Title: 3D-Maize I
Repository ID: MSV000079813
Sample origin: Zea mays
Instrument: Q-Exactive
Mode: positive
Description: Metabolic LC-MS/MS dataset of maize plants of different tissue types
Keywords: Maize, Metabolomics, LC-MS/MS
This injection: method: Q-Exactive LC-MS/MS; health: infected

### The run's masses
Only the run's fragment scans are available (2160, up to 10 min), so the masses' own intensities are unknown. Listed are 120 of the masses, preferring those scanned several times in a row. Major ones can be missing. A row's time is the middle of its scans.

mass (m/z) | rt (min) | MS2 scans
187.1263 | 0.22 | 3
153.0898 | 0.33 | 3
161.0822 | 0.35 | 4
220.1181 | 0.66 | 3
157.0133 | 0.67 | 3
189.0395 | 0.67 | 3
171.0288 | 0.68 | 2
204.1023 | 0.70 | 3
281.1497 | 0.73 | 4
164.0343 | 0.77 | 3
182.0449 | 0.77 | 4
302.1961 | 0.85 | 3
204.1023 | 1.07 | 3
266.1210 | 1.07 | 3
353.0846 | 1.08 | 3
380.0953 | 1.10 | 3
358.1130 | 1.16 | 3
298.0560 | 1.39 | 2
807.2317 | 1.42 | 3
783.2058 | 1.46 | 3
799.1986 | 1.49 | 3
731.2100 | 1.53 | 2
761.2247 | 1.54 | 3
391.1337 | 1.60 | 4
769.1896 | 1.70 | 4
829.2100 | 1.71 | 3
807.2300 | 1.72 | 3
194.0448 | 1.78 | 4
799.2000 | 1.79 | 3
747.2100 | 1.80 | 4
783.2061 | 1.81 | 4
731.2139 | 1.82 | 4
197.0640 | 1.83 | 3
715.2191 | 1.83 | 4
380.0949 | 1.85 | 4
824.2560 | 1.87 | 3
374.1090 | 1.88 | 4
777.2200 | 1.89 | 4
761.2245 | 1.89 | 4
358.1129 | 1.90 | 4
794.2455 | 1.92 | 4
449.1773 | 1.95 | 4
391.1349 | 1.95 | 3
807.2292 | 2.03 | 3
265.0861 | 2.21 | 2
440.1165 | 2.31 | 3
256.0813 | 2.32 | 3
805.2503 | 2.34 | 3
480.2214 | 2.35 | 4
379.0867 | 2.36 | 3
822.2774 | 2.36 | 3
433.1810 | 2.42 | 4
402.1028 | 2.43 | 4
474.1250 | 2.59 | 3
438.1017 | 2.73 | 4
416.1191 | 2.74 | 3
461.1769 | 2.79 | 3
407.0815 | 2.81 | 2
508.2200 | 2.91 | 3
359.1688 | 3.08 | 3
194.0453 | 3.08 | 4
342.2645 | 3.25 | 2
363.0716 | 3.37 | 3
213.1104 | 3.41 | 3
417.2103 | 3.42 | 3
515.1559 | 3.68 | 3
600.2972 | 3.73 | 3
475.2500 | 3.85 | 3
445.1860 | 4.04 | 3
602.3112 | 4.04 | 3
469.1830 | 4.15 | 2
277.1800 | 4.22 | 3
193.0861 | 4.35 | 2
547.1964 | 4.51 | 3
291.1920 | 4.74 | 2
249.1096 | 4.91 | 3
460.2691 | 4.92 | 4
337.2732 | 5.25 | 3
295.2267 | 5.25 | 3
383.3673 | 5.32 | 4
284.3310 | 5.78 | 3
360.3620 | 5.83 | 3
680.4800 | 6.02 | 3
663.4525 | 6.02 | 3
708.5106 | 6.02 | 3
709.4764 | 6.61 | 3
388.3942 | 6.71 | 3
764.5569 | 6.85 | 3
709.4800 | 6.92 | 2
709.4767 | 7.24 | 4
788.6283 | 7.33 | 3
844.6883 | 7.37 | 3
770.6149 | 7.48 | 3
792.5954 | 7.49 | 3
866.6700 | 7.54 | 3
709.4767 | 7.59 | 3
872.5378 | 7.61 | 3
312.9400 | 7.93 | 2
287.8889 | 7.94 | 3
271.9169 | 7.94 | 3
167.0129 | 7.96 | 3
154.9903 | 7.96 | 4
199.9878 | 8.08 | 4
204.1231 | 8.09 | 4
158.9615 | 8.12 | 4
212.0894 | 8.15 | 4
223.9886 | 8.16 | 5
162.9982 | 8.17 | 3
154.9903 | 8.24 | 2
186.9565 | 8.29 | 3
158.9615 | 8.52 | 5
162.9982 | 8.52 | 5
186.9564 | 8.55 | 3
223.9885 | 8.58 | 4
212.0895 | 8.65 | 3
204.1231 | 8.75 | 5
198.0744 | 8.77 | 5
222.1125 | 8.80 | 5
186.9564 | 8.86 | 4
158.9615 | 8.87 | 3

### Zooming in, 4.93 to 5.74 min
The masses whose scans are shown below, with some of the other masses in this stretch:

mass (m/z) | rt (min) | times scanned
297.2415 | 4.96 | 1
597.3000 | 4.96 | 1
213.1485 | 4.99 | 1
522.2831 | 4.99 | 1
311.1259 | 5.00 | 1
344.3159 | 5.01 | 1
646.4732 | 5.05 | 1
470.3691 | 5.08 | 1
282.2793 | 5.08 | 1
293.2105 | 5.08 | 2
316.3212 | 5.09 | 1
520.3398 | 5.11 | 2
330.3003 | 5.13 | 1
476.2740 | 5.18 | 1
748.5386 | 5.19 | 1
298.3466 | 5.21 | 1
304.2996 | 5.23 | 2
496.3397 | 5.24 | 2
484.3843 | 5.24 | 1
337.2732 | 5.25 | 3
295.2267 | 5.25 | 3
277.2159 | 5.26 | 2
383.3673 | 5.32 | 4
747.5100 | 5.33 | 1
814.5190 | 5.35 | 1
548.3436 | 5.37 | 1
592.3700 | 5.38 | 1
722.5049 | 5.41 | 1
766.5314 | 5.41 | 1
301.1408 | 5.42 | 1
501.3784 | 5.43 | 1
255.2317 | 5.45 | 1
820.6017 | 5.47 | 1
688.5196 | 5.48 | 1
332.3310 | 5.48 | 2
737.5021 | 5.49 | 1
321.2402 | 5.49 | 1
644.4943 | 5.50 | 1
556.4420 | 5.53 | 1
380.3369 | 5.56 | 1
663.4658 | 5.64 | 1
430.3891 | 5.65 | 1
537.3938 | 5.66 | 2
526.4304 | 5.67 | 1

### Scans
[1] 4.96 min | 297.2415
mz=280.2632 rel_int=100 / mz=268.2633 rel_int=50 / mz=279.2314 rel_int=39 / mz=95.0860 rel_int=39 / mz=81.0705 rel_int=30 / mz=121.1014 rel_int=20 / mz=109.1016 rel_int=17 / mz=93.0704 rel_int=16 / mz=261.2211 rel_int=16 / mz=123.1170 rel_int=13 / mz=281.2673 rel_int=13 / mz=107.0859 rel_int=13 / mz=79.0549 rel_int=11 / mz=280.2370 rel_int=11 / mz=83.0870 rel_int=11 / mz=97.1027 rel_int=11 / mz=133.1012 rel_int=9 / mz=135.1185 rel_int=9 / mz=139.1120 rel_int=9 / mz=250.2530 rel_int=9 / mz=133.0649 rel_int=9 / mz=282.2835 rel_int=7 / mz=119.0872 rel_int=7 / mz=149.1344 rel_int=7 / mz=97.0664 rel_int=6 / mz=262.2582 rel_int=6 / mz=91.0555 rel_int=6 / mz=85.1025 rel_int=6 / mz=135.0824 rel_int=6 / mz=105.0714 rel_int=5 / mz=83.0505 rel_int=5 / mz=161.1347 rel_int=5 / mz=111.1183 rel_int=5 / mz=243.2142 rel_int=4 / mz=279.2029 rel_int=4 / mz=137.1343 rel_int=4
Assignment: Composition C18H33O3+; not identified further. Confidence 1.00.
Peaks:
  79.0549: C6H7+
  81.0705: C6H9+
  85.1025: C6H13+
  91.0555: C7H7+
  93.0704: C7H9+
  95.0860: C7H11+
  107.0859: C8H11+
  109.1016: C8H13+
  121.1014: C9H13+
  123.1170: C9H15+
  133.0649: C9H9O+
  133.1012: C10H13+
  139.1120: C9H15O+
  261.2211: C18H29O+ (2 H2O lost)
  279.2314: C18H31O2+ (H2O lost)

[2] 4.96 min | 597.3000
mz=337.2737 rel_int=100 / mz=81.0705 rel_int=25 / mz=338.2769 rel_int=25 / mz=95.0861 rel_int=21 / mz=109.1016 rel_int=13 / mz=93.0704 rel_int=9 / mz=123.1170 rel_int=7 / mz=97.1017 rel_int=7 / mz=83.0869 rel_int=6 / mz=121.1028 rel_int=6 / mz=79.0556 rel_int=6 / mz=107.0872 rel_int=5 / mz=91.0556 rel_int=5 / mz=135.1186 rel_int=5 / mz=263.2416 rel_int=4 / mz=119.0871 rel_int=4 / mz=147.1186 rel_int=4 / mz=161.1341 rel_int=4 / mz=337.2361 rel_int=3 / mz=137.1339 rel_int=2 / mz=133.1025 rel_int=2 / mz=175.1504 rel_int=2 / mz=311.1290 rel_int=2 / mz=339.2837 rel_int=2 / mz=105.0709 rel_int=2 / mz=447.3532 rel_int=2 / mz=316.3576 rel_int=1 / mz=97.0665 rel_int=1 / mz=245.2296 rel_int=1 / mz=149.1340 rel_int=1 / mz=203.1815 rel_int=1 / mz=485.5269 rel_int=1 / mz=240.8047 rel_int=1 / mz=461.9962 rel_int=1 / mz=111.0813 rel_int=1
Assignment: A weak lead: LPI 18:2, C27H49O12P, [M+H]+. Confidence 0.65.
Peaks:
  81.0705: C6H9+
  83.0869: C6H11+
  91.0556: C7H7+
  93.0704: C7H9+
  95.0861: C7H11+
  97.1017: C7H13+
  109.1016: C8H13+
  123.1170: C9H15+
  337.2737: C21H37O3+

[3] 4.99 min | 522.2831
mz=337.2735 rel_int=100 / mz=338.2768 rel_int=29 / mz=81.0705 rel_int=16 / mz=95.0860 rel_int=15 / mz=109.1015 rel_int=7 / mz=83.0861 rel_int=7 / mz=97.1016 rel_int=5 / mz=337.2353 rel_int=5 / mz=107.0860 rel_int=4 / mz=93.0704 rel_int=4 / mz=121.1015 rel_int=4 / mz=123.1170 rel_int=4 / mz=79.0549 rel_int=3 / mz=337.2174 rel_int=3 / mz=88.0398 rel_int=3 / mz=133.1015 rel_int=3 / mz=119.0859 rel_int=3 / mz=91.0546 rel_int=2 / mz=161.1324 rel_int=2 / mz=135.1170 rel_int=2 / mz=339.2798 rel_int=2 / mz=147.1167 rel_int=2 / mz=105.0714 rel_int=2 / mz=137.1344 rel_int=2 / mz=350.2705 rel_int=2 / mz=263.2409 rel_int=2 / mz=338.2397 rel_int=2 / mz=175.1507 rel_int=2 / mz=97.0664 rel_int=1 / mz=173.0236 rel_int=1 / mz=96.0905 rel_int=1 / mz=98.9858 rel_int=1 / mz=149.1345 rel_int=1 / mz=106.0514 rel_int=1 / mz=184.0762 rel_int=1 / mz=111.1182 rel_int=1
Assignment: Composition C24H45NO9P+; not identified further. Confidence 0.99. Class: Glycerophospholipids.
Peaks:
  81.0705: C6H9+
  83.0861: C6H11+
  93.0704: C7H9+
  95.0860: C7H11+
  97.1016: C7H13+
  107.0860: C8H11+
  109.1015: C8H13+
  121.1015: C9H13+
  337.2735: C21H37O3+

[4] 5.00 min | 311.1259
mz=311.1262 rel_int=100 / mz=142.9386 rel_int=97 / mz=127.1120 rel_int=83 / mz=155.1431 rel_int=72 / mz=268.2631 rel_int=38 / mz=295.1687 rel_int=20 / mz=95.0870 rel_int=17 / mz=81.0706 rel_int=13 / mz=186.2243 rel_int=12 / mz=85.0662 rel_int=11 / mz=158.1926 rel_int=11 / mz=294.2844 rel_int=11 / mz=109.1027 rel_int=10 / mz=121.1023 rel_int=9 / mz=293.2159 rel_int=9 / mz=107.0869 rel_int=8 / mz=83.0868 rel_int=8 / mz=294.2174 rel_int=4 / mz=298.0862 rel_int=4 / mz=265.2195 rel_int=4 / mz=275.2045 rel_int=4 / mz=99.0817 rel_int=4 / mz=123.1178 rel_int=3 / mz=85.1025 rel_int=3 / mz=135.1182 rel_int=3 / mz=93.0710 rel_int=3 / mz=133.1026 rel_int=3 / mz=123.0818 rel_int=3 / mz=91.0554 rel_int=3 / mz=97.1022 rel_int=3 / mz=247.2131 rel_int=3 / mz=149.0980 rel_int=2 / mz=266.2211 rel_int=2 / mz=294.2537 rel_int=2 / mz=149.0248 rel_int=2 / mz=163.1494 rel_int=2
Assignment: Ion formula probably C14H19N2O6+. The call may need more than this one scan.

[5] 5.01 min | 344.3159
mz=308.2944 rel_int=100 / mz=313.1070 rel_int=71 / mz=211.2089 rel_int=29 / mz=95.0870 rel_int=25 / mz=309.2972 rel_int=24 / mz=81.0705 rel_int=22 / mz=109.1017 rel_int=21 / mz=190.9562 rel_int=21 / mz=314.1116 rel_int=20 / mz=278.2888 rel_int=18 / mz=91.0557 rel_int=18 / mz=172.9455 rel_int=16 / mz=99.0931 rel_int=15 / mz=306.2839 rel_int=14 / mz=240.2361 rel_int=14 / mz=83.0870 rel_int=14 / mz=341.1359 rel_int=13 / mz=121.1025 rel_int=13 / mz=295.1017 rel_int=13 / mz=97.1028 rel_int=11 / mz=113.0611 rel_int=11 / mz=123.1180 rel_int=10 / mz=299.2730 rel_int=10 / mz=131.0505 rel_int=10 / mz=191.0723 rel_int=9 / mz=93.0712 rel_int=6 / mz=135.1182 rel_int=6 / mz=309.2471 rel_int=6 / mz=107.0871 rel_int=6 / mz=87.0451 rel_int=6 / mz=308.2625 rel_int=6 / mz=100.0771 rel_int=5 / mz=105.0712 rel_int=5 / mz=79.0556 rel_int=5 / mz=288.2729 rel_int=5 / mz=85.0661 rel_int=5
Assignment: Composition C20H42NO3+; not identified further. Some main peaks are unassigned, so the spectrum may be mixed.

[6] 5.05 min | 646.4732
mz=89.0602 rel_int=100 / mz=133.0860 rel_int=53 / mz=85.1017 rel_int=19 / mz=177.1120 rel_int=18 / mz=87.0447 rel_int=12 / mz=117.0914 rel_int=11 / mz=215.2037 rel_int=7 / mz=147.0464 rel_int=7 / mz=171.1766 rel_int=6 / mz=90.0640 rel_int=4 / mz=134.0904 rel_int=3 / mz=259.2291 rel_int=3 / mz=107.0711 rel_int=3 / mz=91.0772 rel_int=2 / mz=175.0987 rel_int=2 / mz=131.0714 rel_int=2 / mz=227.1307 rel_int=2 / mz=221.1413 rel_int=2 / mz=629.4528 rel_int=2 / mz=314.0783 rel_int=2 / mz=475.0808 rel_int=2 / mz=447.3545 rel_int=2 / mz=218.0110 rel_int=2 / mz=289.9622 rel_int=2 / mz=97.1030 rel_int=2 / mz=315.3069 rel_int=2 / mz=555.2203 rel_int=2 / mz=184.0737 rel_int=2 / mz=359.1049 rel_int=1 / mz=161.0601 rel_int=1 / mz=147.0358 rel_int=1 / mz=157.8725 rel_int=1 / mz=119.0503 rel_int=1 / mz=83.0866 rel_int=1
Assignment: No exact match. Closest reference: Polidocanol, CCCCCCCCCCCCOCCOCCOCCOCCOCCOCCOCCOCCOCCO ([M+NH4]+ 600.4681), shifted by +46.0055 (+CH2O2). That gives C31H64O12 ([M+NH4]+). The link is tentative.
Peaks:
  83.0866: C6H11+
  85.1017: C6H13+
  87.0447: C4H7O2+
  89.0602: C4H9O2+
  107.0711: C4H11O3+
  117.0914: C6H13O2+
  131.0714: C6H11O3+
  133.0860: C6H13O3+
  177.1120: C8H17O4+
  259.2291: C15H31O3+

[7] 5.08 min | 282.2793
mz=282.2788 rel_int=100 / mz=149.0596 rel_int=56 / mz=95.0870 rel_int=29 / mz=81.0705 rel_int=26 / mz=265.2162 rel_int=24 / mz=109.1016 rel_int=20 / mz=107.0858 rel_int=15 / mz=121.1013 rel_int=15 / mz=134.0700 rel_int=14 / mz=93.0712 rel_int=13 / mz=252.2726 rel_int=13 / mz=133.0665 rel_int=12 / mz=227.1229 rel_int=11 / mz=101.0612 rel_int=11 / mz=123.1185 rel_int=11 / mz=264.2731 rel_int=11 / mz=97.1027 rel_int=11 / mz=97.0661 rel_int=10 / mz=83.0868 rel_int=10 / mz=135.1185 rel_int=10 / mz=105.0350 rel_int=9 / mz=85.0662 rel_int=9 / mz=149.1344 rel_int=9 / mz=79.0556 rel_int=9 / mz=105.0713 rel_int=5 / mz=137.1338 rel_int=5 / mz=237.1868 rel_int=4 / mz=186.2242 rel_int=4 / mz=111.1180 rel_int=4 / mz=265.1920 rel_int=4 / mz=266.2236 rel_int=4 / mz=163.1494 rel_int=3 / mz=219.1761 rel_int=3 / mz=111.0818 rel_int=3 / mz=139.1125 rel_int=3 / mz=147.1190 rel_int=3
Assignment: Composition C18H36NO+; not identified further. Possibly formed in the source.

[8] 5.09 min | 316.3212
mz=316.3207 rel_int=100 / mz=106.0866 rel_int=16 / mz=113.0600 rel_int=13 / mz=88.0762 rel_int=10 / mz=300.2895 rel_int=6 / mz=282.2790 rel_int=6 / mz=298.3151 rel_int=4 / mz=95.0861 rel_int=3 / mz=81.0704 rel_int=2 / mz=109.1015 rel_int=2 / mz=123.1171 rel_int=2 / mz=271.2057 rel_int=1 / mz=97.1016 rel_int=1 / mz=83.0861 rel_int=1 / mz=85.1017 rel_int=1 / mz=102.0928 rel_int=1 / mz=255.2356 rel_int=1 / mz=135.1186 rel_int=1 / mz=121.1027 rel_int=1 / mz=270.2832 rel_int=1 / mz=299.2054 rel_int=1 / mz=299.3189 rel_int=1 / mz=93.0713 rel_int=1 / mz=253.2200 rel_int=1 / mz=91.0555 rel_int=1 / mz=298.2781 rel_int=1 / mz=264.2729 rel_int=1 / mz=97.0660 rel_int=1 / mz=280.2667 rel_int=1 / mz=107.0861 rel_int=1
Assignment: Composition C19H42NO2+; not identified further. Confidence 1.00. Class: Fatty Acyls.
Peaks:
  81.0704: C6H9+
  83.0861: C6H11+
  85.1017: C6H13+
  95.0861: C7H11+
  97.0660: C6H9O+
  97.1016: C7H13+
  109.1015: C8H13+
  123.1171: C9H15+
  282.2790: C18H36NO+
  300.2895: C18H38NO2+ (CH4 lost)
  316.3207: C19H42NO2+ precursor

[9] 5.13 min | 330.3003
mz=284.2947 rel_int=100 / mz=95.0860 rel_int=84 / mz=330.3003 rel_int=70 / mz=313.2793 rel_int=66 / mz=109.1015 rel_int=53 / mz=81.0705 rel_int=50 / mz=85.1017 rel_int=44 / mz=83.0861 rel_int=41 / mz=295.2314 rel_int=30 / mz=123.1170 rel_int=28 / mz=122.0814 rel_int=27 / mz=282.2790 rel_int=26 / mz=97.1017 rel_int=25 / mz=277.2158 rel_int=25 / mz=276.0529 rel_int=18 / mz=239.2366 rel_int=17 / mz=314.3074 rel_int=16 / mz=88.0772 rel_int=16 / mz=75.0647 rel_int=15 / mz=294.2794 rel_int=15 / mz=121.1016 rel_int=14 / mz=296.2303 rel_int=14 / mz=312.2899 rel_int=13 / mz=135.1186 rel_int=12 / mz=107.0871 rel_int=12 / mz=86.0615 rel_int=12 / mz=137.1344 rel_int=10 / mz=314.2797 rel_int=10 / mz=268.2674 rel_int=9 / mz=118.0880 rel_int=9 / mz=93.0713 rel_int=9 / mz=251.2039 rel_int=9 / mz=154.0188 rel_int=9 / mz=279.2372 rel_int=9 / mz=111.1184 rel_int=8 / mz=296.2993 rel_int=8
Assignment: Composition C19H40NO3+; not identified further. Confidence 0.99.
Peaks:
  81.0705: C6H9+
  83.0861: C6H11+
  85.1017: C6H13+
  95.0860: C7H11+
  97.1017: C7H13+
  109.1015: C8H13+
  121.1016: C9H13+
  122.0814: C4H12NO3+
  123.1170: C9H15+
  239.2366: C16H31O+ (C3H9NO2 lost)
  282.2790: C18H36NO+ (CH4O2 lost)
  284.2947: C18H38NO+ (CH2O2 lost)
  294.2794: C19H36NO+ (2 H2O lost)
  312.2899: C19H38NO2+ (H2O lost)
  330.3003: C19H40NO3+ precursor

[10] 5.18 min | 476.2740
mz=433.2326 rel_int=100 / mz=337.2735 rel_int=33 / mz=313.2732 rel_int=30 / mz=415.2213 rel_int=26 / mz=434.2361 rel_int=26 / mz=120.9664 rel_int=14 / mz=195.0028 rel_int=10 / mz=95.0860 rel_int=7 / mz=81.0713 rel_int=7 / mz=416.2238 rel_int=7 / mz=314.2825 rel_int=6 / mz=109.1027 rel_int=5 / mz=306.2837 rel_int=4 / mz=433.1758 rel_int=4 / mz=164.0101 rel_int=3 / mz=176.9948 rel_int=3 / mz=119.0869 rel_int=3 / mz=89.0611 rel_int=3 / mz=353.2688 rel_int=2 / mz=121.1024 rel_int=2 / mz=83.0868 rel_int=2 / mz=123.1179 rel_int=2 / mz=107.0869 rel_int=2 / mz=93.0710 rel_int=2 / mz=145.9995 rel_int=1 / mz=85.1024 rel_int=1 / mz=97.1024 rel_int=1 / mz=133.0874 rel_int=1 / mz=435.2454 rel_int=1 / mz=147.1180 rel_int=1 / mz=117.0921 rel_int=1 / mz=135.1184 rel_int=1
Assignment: Level 3: C21H44NO7P | [M+Na]+ | LPE 16:0 or isomer. Class: lysophosphatidylethanolamine.
Peaks:
  83.0868: C6H11+
  85.1024: C6H13+
  95.0860: C7H11+
  97.1024: C7H13+
  123.1179: C9H15+
  195.0028: C3H9NaO6P+
  313.2732: C19H37O3+
  353.2688: C19H38NaO4+
  415.2213: C19H37NaO6P+ (C2H7NO lost)
  433.2326: C19H39NaO7P+ (C2H5N lost)

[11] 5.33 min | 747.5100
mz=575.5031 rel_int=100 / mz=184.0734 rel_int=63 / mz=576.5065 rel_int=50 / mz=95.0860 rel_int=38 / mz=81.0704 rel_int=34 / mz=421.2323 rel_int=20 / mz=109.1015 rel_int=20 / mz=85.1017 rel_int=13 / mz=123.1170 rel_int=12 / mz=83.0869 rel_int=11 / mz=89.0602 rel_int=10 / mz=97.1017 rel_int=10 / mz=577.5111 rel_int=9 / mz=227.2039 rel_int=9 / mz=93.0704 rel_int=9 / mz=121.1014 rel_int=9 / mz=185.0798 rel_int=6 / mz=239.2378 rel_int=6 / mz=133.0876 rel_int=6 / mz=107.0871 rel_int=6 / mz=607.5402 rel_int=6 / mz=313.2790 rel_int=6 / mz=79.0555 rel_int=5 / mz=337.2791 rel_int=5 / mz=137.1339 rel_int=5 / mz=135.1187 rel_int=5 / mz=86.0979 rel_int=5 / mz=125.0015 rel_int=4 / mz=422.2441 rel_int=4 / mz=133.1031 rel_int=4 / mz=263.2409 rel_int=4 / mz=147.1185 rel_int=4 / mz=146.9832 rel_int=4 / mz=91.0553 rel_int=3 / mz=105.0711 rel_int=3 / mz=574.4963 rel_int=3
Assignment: Fragments with one fitting formula: 137.1339 C10H17+, 123.1170 C9H15+, 121.1014 C9H13+, 109.1015 C8H13+, 97.1017 C7H13+, 95.0860 C7H11+, 93.0704 C7H9+, 89.0602 C4H9O2+, 85.1017 C6H13+, 81.0704 C6H9+, 79.0555 C6H7+.

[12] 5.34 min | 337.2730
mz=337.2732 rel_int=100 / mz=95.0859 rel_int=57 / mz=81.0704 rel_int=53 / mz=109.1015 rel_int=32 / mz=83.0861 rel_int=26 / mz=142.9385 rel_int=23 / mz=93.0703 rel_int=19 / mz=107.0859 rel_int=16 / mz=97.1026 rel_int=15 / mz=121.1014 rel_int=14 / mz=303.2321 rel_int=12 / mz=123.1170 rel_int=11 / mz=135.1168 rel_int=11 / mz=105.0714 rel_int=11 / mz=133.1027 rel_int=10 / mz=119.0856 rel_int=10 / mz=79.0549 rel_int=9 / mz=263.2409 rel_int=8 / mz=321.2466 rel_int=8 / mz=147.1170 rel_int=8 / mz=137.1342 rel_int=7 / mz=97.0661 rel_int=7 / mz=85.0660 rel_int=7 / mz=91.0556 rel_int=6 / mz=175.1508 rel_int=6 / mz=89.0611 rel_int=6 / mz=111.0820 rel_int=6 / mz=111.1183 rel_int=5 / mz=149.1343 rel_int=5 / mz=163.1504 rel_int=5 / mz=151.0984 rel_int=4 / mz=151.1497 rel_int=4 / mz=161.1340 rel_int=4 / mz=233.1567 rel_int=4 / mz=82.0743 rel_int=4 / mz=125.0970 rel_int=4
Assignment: Composition C21H37O3+; not identified further. Possibly formed in the source. Confidence 1.00.
Peaks:
  79.0549: C6H7+
  81.0704: C6H9+
  83.0861: C6H11+
  85.0660: C5H9O+
  91.0556: C7H7+
  93.0703: C7H9+
  95.0859: C7H11+
  97.0661: C6H9O+
  107.0859: C8H11+
  109.1015: C8H13+
  111.1183: C8H15+
  119.0856: C9H11+
  121.1014: C9H13+
  123.1170: C9H15+
  125.0970: C8H13O+
  133.1027: C10H13+
  135.1168: C10H15+
  147.1170: C11H15+
  151.1497: C11H19+
  161.1340: C12H17+
  303.2321: C20H31O2+
  337.2732: C21H37O3+ precursor

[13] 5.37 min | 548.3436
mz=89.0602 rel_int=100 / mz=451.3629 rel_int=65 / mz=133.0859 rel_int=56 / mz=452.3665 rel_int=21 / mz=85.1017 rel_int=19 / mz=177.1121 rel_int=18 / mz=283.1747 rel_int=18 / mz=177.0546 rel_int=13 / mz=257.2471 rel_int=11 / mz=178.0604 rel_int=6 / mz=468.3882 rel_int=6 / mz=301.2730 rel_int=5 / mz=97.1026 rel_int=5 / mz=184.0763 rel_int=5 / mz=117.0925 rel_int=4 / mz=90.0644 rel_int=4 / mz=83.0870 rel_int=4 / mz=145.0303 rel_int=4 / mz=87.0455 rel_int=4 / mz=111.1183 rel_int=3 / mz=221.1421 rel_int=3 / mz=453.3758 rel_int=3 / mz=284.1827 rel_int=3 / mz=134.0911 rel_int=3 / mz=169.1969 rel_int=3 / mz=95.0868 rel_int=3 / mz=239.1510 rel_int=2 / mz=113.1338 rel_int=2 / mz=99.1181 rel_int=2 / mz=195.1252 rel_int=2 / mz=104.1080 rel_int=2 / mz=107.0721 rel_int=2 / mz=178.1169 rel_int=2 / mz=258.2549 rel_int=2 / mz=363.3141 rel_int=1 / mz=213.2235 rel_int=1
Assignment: [M+NH4]+ of C24H50O10S; a weak lead is CCCCCCCCCCCCOCCOCCOCCOCCOCCOCCOS(=O)(=O)O or something close to it. Confidence 0.69. Class: Organic sulfuric acids and derivatives.
Peaks:
  85.1017: C6H13+
  89.0602: C4H9O2+
  117.0925: C6H13O2+
  133.0859: C6H13O3+
  177.0546: C10H9O3+
  177.1121: C8H17O4+
  184.0763: C12H10NO+
  257.2471: C16H33O2+
  301.2730: C18H37O3+
  451.3629: C24H51O7+ (H3NO3S lost)

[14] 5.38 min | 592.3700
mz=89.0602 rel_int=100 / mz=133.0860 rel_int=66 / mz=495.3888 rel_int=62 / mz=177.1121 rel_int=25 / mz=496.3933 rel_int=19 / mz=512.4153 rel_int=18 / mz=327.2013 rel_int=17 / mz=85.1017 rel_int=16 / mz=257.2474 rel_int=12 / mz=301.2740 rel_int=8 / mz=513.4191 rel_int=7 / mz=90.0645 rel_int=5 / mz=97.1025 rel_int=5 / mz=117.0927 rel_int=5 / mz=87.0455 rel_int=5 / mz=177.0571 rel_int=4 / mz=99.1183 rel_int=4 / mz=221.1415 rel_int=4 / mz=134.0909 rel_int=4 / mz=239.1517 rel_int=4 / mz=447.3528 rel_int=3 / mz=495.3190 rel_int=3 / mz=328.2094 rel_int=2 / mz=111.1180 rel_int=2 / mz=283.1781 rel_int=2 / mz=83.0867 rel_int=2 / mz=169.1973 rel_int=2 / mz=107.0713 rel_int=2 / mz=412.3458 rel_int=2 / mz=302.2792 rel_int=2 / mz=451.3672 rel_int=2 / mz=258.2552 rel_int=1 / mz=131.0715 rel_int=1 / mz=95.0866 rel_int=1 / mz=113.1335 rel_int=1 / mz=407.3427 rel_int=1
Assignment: [M+NH4]+ of C26H54O11S; a weak lead is CCCCCCCCCCCCOCCOCCOCCOCCOCCOCCOCCOS(=O)(=O)O or something close to it. Confidence 0.57. Class: Organic sulfuric acids and derivatives.
Peaks:
  85.1017: C6H13+
  89.0602: C4H9O2+
  97.1025: C7H13+
  133.0860: C6H13O3+
  177.1121: C8H17O4+
  257.2474: C16H33O2+
  301.2740: C18H37O3+
  327.2013: C14H31O8+
  495.3888: C26H55O8+ (H3NO3S lost)

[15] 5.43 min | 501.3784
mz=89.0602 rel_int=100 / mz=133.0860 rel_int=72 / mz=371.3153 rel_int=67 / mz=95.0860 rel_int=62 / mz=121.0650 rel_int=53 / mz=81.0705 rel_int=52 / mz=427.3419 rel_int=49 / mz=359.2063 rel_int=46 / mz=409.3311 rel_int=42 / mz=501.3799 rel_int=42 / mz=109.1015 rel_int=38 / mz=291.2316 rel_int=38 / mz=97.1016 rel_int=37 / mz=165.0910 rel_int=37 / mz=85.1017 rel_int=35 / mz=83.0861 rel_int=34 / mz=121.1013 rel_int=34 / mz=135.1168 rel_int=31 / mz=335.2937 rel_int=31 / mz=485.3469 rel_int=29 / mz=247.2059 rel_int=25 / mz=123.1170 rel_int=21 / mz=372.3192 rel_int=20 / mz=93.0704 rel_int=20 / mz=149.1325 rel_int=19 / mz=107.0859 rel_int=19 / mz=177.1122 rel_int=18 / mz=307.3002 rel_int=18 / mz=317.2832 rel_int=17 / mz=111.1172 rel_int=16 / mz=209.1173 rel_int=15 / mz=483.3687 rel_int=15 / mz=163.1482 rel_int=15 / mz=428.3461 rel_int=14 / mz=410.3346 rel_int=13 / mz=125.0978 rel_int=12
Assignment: Ion C28H53O7+; neutral C28H52O7, RDBE 3; structure open.
Peaks:
  81.0705: C6H9+
  83.0861: C6H11+
  85.1017: C6H13+
  93.0704: C7H9+
  95.0860: C7H11+
  97.1016: C7H13+
  107.0859: C8H11+
  109.1015: C8H13+
  111.1172: C8H15+
  121.0650: C8H9O+
  121.1013: C9H13+
  123.1170: C9H15+
  135.1168: C10H15+
  149.1325: C11H17+
  163.1482: C12H19+
  165.0910: C10H13O2+
  209.1173: C12H17O3+
  247.2059: C17H27O+
  307.3002: C21H39O+
  335.2937: C22H39O2+
  359.2063: C18H31O7+
  371.3153: C22H43O4+
  409.3311: C25H45O4+ (C3H8O3 lost)
  427.3419: C25H47O5+ (C3H6O2 lost)
  483.3687: C28H51O6+ (H2O lost)
  485.3469: C27H49O7+ (CH4 lost)
  501.3799: C28H53O7+ precursor

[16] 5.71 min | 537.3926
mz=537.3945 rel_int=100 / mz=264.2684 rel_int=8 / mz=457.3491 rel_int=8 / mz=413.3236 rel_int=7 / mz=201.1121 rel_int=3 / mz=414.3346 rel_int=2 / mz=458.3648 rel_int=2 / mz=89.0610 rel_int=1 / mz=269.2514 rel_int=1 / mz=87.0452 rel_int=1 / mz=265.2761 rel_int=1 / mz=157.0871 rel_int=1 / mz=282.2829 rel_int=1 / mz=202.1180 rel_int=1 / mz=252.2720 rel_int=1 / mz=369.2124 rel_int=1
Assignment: Ion formula probably C35H53O4+. This scan alone may not settle the call.

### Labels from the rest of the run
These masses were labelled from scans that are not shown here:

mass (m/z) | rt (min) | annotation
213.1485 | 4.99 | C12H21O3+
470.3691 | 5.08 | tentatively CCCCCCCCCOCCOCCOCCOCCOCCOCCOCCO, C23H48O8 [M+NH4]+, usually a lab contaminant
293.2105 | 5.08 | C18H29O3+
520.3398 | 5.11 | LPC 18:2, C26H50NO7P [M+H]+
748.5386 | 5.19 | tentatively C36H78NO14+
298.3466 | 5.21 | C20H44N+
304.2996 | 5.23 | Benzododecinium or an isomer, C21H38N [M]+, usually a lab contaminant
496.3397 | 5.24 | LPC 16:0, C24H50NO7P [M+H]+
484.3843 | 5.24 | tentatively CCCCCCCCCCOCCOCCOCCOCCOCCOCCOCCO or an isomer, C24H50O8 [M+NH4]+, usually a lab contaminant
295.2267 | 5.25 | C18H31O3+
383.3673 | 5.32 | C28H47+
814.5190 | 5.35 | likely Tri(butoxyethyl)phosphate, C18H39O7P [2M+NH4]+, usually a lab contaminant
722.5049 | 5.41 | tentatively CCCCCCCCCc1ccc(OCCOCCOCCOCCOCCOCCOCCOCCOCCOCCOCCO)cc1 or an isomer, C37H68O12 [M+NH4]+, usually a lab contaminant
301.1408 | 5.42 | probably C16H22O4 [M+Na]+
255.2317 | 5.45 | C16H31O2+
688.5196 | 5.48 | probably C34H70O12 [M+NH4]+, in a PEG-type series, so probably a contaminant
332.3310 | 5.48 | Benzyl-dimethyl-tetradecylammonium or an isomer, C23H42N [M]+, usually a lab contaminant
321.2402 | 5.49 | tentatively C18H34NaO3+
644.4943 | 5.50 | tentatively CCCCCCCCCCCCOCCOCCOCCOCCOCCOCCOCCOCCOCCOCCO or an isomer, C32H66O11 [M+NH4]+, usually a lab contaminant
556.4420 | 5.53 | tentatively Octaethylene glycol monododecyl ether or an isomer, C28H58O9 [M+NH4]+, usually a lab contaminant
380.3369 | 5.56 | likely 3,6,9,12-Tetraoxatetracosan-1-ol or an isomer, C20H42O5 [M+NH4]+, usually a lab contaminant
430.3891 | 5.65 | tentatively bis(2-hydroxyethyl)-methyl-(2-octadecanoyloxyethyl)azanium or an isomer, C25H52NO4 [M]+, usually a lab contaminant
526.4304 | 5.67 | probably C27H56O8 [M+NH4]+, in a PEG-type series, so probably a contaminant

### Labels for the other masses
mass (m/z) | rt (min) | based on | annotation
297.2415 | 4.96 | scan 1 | C18H33O3+
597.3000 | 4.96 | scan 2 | tentatively LPI 18:2, C27H49O12P [M+H]+
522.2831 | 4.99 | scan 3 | C24H45NO9P+
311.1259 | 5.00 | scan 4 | tentatively C14H19N2O6+
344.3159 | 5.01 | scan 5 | probably C20H42NO3+ (the spectrum may be mixed)
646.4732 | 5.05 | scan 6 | probably C31H64O12 [M+NH4]+
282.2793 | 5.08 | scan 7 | probably C18H36NO+
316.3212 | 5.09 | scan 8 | C19H42NO2+
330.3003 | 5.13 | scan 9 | C19H40NO3+
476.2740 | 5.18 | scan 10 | tentatively LPE 16:0 or an isomer, C21H44NO7P [M+Na]+
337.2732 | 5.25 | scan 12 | C21H37O3+
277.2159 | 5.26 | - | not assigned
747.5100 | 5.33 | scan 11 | not assigned
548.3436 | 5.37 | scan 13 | tentatively CCCCCCCCCCCCOCCOCCOCCOCCOCCOCCOS(=O)(=O)O or an isomer, C24H50O10S [M+NH4]+, usually a lab contaminant
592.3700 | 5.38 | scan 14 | tentatively CCCCCCCCCCCCOCCOCCOCCOCCOCCOCCOCCOS(=O)(=O)O or an isomer, C26H54O11S [M+NH4]+, usually a lab contaminant
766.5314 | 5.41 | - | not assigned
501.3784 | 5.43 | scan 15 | C28H53O7+
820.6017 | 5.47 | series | probably a PEG-type polymer or detergent, in a series with steps of C2H4O
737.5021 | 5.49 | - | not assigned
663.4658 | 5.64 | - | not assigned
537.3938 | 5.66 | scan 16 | tentatively C35H53O4+